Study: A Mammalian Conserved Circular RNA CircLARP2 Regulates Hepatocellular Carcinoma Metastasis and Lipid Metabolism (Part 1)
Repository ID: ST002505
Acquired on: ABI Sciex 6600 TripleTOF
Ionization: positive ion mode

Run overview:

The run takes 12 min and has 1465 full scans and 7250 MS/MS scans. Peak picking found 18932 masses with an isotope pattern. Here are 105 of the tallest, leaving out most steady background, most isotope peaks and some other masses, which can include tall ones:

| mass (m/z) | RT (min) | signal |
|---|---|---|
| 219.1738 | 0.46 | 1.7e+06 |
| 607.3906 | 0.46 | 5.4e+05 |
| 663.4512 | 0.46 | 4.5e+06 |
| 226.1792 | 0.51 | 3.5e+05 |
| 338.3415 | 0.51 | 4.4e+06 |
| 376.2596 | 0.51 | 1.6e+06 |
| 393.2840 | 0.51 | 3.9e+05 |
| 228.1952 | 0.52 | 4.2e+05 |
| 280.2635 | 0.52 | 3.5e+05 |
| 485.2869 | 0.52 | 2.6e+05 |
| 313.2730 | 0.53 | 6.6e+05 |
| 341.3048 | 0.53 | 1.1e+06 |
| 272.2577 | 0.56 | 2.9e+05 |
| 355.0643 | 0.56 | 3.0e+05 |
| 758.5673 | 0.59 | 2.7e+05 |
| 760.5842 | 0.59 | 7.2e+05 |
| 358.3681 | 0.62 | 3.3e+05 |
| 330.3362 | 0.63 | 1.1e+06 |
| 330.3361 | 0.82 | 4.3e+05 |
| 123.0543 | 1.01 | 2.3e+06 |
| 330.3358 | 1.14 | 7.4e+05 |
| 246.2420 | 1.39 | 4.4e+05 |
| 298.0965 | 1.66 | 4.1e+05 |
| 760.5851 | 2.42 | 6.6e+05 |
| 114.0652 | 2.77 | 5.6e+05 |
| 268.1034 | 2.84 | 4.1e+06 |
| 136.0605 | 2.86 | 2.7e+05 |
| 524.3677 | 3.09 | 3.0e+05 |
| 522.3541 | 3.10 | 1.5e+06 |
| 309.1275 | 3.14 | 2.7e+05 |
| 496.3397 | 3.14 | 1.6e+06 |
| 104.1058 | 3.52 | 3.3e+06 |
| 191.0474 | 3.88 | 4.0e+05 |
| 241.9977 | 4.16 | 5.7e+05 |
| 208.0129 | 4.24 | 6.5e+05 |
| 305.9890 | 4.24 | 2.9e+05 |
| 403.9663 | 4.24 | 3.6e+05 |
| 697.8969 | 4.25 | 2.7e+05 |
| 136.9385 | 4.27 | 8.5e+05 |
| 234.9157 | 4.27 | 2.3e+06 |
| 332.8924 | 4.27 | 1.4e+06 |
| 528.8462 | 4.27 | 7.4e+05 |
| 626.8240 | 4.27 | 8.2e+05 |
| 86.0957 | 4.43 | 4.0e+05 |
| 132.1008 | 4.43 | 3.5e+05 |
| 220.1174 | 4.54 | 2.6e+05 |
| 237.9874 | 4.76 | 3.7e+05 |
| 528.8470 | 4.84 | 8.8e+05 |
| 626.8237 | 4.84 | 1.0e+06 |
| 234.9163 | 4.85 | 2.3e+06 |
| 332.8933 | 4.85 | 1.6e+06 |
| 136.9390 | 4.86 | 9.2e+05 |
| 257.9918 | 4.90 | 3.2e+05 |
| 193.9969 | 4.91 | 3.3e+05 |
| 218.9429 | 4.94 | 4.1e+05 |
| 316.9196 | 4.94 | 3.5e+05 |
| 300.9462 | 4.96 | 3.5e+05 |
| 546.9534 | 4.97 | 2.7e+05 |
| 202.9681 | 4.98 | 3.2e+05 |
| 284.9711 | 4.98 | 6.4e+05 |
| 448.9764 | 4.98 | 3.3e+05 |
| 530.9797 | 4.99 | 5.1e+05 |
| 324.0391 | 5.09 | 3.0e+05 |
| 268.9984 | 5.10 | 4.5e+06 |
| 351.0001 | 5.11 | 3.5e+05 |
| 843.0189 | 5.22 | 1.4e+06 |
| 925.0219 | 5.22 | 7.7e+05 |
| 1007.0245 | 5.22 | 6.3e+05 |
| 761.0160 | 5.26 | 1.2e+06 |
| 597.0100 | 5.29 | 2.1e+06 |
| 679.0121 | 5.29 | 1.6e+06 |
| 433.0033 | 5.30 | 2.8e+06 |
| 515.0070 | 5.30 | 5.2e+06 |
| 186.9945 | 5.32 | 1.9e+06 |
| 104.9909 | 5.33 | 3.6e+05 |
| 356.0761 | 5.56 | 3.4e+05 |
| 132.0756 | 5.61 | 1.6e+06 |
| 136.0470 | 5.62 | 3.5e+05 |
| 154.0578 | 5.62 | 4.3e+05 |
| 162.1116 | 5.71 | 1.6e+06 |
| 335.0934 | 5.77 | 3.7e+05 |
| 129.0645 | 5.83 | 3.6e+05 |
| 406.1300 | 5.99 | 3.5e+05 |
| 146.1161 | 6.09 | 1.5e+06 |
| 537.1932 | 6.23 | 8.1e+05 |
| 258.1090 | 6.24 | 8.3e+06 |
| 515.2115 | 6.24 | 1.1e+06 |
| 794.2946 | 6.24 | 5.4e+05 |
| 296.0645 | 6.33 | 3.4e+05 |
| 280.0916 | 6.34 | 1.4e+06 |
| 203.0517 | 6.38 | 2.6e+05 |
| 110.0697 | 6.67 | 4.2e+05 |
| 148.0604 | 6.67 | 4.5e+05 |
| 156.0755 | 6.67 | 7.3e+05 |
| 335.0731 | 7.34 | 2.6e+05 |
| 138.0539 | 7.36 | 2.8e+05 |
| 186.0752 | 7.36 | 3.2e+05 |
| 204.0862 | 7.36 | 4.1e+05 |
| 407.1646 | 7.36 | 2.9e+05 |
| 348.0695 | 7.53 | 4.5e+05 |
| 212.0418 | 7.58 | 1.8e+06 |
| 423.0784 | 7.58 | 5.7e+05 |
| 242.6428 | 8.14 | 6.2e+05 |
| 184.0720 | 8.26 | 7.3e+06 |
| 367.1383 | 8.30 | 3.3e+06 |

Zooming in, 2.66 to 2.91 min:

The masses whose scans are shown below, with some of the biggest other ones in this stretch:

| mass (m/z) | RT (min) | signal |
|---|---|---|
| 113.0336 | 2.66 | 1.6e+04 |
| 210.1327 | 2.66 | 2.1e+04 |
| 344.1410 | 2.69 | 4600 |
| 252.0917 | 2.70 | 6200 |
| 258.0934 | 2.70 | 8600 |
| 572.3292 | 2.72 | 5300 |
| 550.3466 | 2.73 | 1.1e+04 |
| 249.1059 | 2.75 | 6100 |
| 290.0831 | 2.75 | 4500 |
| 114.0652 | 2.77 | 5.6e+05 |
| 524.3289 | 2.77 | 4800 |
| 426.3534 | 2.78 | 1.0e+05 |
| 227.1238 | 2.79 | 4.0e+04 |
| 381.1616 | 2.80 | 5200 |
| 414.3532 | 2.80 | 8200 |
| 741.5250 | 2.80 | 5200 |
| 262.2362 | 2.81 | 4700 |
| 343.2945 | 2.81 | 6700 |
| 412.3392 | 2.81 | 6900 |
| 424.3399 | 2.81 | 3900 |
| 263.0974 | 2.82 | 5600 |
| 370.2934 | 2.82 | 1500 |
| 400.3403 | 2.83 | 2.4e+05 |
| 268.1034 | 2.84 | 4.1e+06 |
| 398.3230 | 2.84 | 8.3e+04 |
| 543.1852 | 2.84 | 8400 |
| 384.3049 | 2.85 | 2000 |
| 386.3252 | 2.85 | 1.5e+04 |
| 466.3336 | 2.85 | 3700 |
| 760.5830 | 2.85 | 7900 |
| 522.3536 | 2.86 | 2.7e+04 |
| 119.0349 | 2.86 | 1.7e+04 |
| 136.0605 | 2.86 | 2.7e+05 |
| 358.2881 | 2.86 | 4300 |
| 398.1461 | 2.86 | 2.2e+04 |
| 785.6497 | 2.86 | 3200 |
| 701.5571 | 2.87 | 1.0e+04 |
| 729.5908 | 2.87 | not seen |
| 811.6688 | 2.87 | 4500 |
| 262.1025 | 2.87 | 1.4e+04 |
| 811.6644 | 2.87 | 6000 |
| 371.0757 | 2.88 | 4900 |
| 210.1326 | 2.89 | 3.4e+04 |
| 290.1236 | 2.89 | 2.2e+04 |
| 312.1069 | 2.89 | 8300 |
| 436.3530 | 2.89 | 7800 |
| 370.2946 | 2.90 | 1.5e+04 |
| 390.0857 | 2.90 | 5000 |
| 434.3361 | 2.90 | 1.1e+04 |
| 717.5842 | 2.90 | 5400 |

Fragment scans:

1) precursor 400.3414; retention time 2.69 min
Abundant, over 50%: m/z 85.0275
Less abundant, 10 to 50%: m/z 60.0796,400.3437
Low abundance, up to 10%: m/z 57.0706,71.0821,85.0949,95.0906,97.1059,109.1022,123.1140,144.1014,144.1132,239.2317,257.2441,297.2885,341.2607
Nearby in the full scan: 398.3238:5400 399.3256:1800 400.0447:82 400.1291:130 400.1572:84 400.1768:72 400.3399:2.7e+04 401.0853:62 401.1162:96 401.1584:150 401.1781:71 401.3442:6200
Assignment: The ion is C23H46NO4+. Estimated probability 1.00. Class: Fatty Acyls.
Peaks: m/z 400.3437 precursor; m/z 85.0275 C4H5O2+; m/z 60.0796 C3H10N+

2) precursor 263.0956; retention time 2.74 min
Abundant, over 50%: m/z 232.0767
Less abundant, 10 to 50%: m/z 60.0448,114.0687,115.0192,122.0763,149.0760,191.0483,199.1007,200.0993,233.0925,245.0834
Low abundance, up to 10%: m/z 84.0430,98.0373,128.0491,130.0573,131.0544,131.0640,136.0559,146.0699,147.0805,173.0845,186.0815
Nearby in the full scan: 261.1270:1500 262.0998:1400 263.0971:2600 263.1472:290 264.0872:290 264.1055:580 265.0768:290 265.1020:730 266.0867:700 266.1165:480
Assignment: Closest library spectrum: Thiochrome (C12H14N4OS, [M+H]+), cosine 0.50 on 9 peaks; too weak to name it. Losses from the precursor: C2H8NO4P to 122.0763. Low-mass fragments fit 60.0448 C2H6NO+.

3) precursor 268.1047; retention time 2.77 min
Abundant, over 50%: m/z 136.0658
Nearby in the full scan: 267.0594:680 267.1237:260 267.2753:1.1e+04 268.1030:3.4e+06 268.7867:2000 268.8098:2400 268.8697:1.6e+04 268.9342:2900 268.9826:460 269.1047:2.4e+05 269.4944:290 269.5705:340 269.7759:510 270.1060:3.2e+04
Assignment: The ion is C10H14N5O4+. This scan alone may not settle the call. Much of the strong signal is not assigned to this ion.

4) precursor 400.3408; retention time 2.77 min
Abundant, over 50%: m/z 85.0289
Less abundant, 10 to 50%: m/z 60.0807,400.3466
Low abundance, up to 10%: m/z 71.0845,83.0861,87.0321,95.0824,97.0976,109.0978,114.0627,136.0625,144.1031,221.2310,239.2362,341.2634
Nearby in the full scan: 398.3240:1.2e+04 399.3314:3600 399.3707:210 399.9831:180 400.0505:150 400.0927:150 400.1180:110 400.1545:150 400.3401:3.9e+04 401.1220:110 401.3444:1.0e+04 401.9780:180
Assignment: The ion is C23H46NO4+. Estimated probability 1.00. Class: Fatty Acyls.
Peaks: m/z 85.0289 C4H5O2+; m/z 60.0807 C3H10N+

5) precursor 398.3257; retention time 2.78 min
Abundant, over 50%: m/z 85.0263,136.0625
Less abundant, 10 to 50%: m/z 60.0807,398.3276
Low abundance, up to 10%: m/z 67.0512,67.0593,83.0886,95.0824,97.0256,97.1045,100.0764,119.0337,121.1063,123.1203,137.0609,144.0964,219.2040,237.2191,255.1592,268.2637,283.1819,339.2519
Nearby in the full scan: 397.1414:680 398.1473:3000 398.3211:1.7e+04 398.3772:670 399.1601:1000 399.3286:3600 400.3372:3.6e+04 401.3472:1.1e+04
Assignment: The ion is C23H44NO4+. This scan alone may not settle the call. Much of the strong signal is not assigned to this ion.

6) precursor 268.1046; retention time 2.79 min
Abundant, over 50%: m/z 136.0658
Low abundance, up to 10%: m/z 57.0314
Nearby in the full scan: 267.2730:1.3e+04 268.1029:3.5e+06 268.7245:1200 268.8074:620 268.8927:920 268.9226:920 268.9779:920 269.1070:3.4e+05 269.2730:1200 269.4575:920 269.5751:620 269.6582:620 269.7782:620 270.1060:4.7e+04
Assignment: The ion is C10H14N5O4+. This scan alone may not settle the call. Much of the strong signal is not assigned to this ion.

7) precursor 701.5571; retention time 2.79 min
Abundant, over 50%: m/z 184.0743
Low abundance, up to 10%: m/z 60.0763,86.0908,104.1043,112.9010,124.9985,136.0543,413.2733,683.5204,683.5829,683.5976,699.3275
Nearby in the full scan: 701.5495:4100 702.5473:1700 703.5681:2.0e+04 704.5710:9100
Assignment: [M+H]+ of SM 34:2;O2, C39H77N2O6P (rule-based lipid annotation).

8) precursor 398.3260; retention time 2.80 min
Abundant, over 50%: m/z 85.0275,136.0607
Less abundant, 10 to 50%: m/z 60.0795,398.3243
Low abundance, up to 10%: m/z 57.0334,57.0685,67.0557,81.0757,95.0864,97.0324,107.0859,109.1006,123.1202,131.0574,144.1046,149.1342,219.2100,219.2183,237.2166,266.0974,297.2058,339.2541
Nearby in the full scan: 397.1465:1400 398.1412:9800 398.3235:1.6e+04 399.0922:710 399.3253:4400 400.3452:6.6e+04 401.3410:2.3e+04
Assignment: Level 3: CAR 16:1 | C23H43NO4 | [M+H]+.
Peaks: m/z 398.3243 precursor; m/z 339.2541 C20H35O4+ loss of C3H9N; m/z 136.0607 C4H10NO4+; m/z 85.0275 C4H5O2+; m/z 60.0795 C3H10N+

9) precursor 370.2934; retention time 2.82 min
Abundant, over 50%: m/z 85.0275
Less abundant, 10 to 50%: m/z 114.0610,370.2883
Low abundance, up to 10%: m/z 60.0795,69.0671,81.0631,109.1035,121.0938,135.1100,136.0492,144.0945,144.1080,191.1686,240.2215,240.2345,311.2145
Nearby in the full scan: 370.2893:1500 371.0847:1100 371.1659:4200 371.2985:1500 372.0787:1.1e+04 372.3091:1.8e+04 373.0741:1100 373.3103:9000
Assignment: Likely formula C21H40NO4 ([M]+, ion C21H40NO4+). Estimated probability 0.83. Class: Fatty Acyls. This scan alone may not settle the call.
Peaks: m/z 85.0275 C4H5O2+; m/z 60.0795 C3H10N+

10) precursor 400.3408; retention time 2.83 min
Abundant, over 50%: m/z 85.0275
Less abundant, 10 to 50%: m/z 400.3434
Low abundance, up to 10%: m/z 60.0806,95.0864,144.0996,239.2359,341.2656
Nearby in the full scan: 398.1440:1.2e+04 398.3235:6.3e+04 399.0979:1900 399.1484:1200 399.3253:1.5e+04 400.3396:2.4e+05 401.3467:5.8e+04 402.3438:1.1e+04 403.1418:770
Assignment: The ion is C23H46NO4+. Estimated probability 1.00. Class: Fatty Acyls.
Peaks: m/z 400.3434 precursor; m/z 341.2656 C20H37O4+ loss of C3H9N; m/z 85.0275 C4H5O2+; m/z 60.0806 C3H10N+

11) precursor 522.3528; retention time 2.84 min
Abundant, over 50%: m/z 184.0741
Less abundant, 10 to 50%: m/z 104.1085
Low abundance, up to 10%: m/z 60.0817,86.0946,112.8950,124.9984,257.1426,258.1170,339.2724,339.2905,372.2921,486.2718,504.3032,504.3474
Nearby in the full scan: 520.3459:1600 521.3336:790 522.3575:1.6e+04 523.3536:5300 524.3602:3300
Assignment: The ion is C26H53NO7P+. Estimated probability 1.00. Class: Glycerophospholipids.
Peaks: m/z 504.3474 C26H51NO6P+ loss of H2O

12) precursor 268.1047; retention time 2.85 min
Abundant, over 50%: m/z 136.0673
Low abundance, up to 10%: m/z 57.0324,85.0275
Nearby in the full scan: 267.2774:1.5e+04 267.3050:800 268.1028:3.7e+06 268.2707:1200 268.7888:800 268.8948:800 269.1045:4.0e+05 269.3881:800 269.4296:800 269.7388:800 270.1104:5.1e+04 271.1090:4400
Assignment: The ion is C10H14N5O4+. This scan alone may not settle the call. Much of the strong signal is not assigned to this ion.

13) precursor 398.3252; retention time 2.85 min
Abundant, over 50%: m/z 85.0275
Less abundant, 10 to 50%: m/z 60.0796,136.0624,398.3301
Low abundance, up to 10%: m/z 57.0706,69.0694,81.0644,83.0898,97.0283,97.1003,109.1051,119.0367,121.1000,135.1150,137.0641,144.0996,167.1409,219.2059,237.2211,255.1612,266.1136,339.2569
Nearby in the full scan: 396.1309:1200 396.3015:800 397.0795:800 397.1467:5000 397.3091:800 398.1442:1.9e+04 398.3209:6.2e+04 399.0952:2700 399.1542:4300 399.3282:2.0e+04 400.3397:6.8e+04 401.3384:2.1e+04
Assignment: The ion is C23H44NO4+. This scan alone may not settle the call. Estimated probability 0.94.
Peaks: m/z 398.3301 precursor; m/z 85.0275 C4H5O2+; m/z 60.0796 C3H10N+

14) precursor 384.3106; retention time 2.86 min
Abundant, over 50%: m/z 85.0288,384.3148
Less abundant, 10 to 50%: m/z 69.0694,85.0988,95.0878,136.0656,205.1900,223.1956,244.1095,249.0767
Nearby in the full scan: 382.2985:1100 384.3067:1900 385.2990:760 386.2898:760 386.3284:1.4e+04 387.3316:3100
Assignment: Formula candidates: C22H42NO4+ 0.11. Low-mass fragments fit 85.0288 C4H5O2+, 69.0694 C5H9+.

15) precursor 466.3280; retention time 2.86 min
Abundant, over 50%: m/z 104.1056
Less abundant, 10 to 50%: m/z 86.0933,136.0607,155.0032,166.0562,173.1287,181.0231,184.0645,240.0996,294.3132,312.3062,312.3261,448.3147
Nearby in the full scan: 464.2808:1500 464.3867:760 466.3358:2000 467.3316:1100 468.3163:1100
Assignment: Losses from the precursor: H2O to 448.3147. Low-mass fragments fit 104.1056 C5H14NO+. Often a marker: 104.1056 (choline); isomers are possible.

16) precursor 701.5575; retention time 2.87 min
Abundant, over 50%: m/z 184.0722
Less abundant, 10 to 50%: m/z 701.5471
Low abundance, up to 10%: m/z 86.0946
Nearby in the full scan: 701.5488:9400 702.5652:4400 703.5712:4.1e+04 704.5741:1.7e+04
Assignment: [M+H]+ of SM 34:2;O2, C39H77N2O6P. Estimated probability 0.99.
Peaks: m/z 184.0722 C5H15NO4P+

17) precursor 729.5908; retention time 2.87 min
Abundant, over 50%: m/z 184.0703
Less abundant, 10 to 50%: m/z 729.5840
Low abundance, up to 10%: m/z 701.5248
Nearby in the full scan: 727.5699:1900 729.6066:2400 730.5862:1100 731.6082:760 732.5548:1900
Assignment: Ion formula probably C41H82N2O6P+. This scan alone may not settle the call.

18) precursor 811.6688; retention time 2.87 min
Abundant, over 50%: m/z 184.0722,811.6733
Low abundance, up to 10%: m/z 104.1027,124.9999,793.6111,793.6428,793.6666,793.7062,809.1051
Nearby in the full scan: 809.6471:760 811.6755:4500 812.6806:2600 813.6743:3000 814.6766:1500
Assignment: Lipid: SM 42:3;O2 (C47H91N2O6P, [M+H]+). Only the total of carbons and double bonds is known.
Peaks: m/z 811.6733 precursor; m/z 184.0722 C5H15NO4P+

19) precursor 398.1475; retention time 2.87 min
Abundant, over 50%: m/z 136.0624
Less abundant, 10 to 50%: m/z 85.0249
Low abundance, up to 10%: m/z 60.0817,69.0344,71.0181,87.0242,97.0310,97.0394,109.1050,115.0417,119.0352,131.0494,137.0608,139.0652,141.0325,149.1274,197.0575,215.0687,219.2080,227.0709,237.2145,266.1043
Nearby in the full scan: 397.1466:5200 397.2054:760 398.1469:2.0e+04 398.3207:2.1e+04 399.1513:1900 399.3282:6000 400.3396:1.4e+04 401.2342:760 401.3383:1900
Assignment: Ion formula probably C16H24N5O5S+. This spectrum alone may not be enough to confirm it. Estimated probability 0.58. The spectrum may be mixed.
Peaks: m/z 136.0624 C5H6N5+; m/z 60.0817 C3H10N+
Candidates for C16H23N5O5S [M+H]+, with the chance of each: 2-Methylthioribosyl-trans-zeatin, CSc1nc(NCC=C(C)CO)c2ncn(C3OC(CO)C(O)C3O)c2n1 (0.26); something else (0.74)

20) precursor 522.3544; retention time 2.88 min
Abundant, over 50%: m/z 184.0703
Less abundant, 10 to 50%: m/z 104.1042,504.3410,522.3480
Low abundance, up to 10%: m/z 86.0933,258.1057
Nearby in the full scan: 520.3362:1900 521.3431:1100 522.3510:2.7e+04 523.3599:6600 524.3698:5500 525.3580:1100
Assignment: The ion is C26H53NO7P+. This scan alone may not settle the call.

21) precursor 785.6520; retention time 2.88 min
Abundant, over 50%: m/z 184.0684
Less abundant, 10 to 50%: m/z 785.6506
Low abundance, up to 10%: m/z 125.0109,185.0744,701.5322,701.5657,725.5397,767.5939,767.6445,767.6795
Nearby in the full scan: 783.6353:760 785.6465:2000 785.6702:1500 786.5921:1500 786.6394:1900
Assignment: The ion is C45H90N2O6P+.

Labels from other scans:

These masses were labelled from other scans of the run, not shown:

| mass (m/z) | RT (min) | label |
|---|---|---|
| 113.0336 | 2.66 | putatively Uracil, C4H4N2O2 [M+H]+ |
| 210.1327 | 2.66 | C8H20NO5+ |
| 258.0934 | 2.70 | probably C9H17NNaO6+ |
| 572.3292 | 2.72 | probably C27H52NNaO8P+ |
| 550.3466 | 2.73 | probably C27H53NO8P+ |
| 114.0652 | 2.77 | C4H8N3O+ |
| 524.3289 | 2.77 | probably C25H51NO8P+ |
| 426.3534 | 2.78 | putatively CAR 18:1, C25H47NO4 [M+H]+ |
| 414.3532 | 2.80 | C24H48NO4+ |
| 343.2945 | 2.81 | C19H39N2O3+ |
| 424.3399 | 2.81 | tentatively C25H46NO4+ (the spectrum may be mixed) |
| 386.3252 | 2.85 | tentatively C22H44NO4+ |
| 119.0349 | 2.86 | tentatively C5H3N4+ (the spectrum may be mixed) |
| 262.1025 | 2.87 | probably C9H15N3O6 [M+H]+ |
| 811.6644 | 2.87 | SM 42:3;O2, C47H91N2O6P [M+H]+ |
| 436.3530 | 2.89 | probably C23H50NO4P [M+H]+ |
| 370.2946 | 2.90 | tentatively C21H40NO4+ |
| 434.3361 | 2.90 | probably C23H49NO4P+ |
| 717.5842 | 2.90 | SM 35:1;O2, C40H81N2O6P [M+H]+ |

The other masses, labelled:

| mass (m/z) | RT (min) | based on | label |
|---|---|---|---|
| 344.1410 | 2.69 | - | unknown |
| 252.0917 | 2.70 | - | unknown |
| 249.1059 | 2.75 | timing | probably [2M+Na]+ of the molecule that gives 114.0652 (C4H7N3O) |
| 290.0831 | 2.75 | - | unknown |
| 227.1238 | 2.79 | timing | probably [2M+H]+ of the molecule that gives 114.0652 (C4H7N3O) |
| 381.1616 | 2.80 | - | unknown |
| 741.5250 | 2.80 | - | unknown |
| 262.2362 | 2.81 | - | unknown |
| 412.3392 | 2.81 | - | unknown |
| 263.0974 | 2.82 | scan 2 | unknown |
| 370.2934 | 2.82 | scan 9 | probably C21H40NO4 [M]+ |
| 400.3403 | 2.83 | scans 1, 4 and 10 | C23H46NO4+ |
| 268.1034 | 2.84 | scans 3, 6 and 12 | probably C10H14N5O4+ (the spectrum may be mixed) |
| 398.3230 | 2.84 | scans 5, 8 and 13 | CAR 16:1, C23H43NO4 [M+H]+ |
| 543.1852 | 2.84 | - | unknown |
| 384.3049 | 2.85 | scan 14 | unknown |
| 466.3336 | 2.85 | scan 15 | unknown |
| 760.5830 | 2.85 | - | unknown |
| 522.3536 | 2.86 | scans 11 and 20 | C26H53NO7P+ |
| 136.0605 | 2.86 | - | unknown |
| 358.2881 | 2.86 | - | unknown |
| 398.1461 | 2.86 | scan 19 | tentatively C16H24N5O5S+ (the spectrum may be mixed) |
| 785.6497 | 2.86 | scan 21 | probably C45H90N2O6P+ |
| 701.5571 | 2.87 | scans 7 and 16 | SM 34:2;O2, C39H77N2O6P [M+H]+ |
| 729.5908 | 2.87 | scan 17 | tentatively C41H82N2O6P+ (not in the survey scan, so doubtful) |
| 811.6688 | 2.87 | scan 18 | SM 42:3;O2, C47H91N2O6P [M+H]+ |
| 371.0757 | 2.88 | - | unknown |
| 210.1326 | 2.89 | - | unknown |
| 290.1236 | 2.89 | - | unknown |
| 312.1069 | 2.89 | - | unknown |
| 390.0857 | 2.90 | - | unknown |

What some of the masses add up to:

- At 2.77 min, 3 masses probably come from one molecule, C4H7N3O: 114.0652 [M+H]+, 227.1238 [2M+H]+ and 249.1059 [2M+Na]+.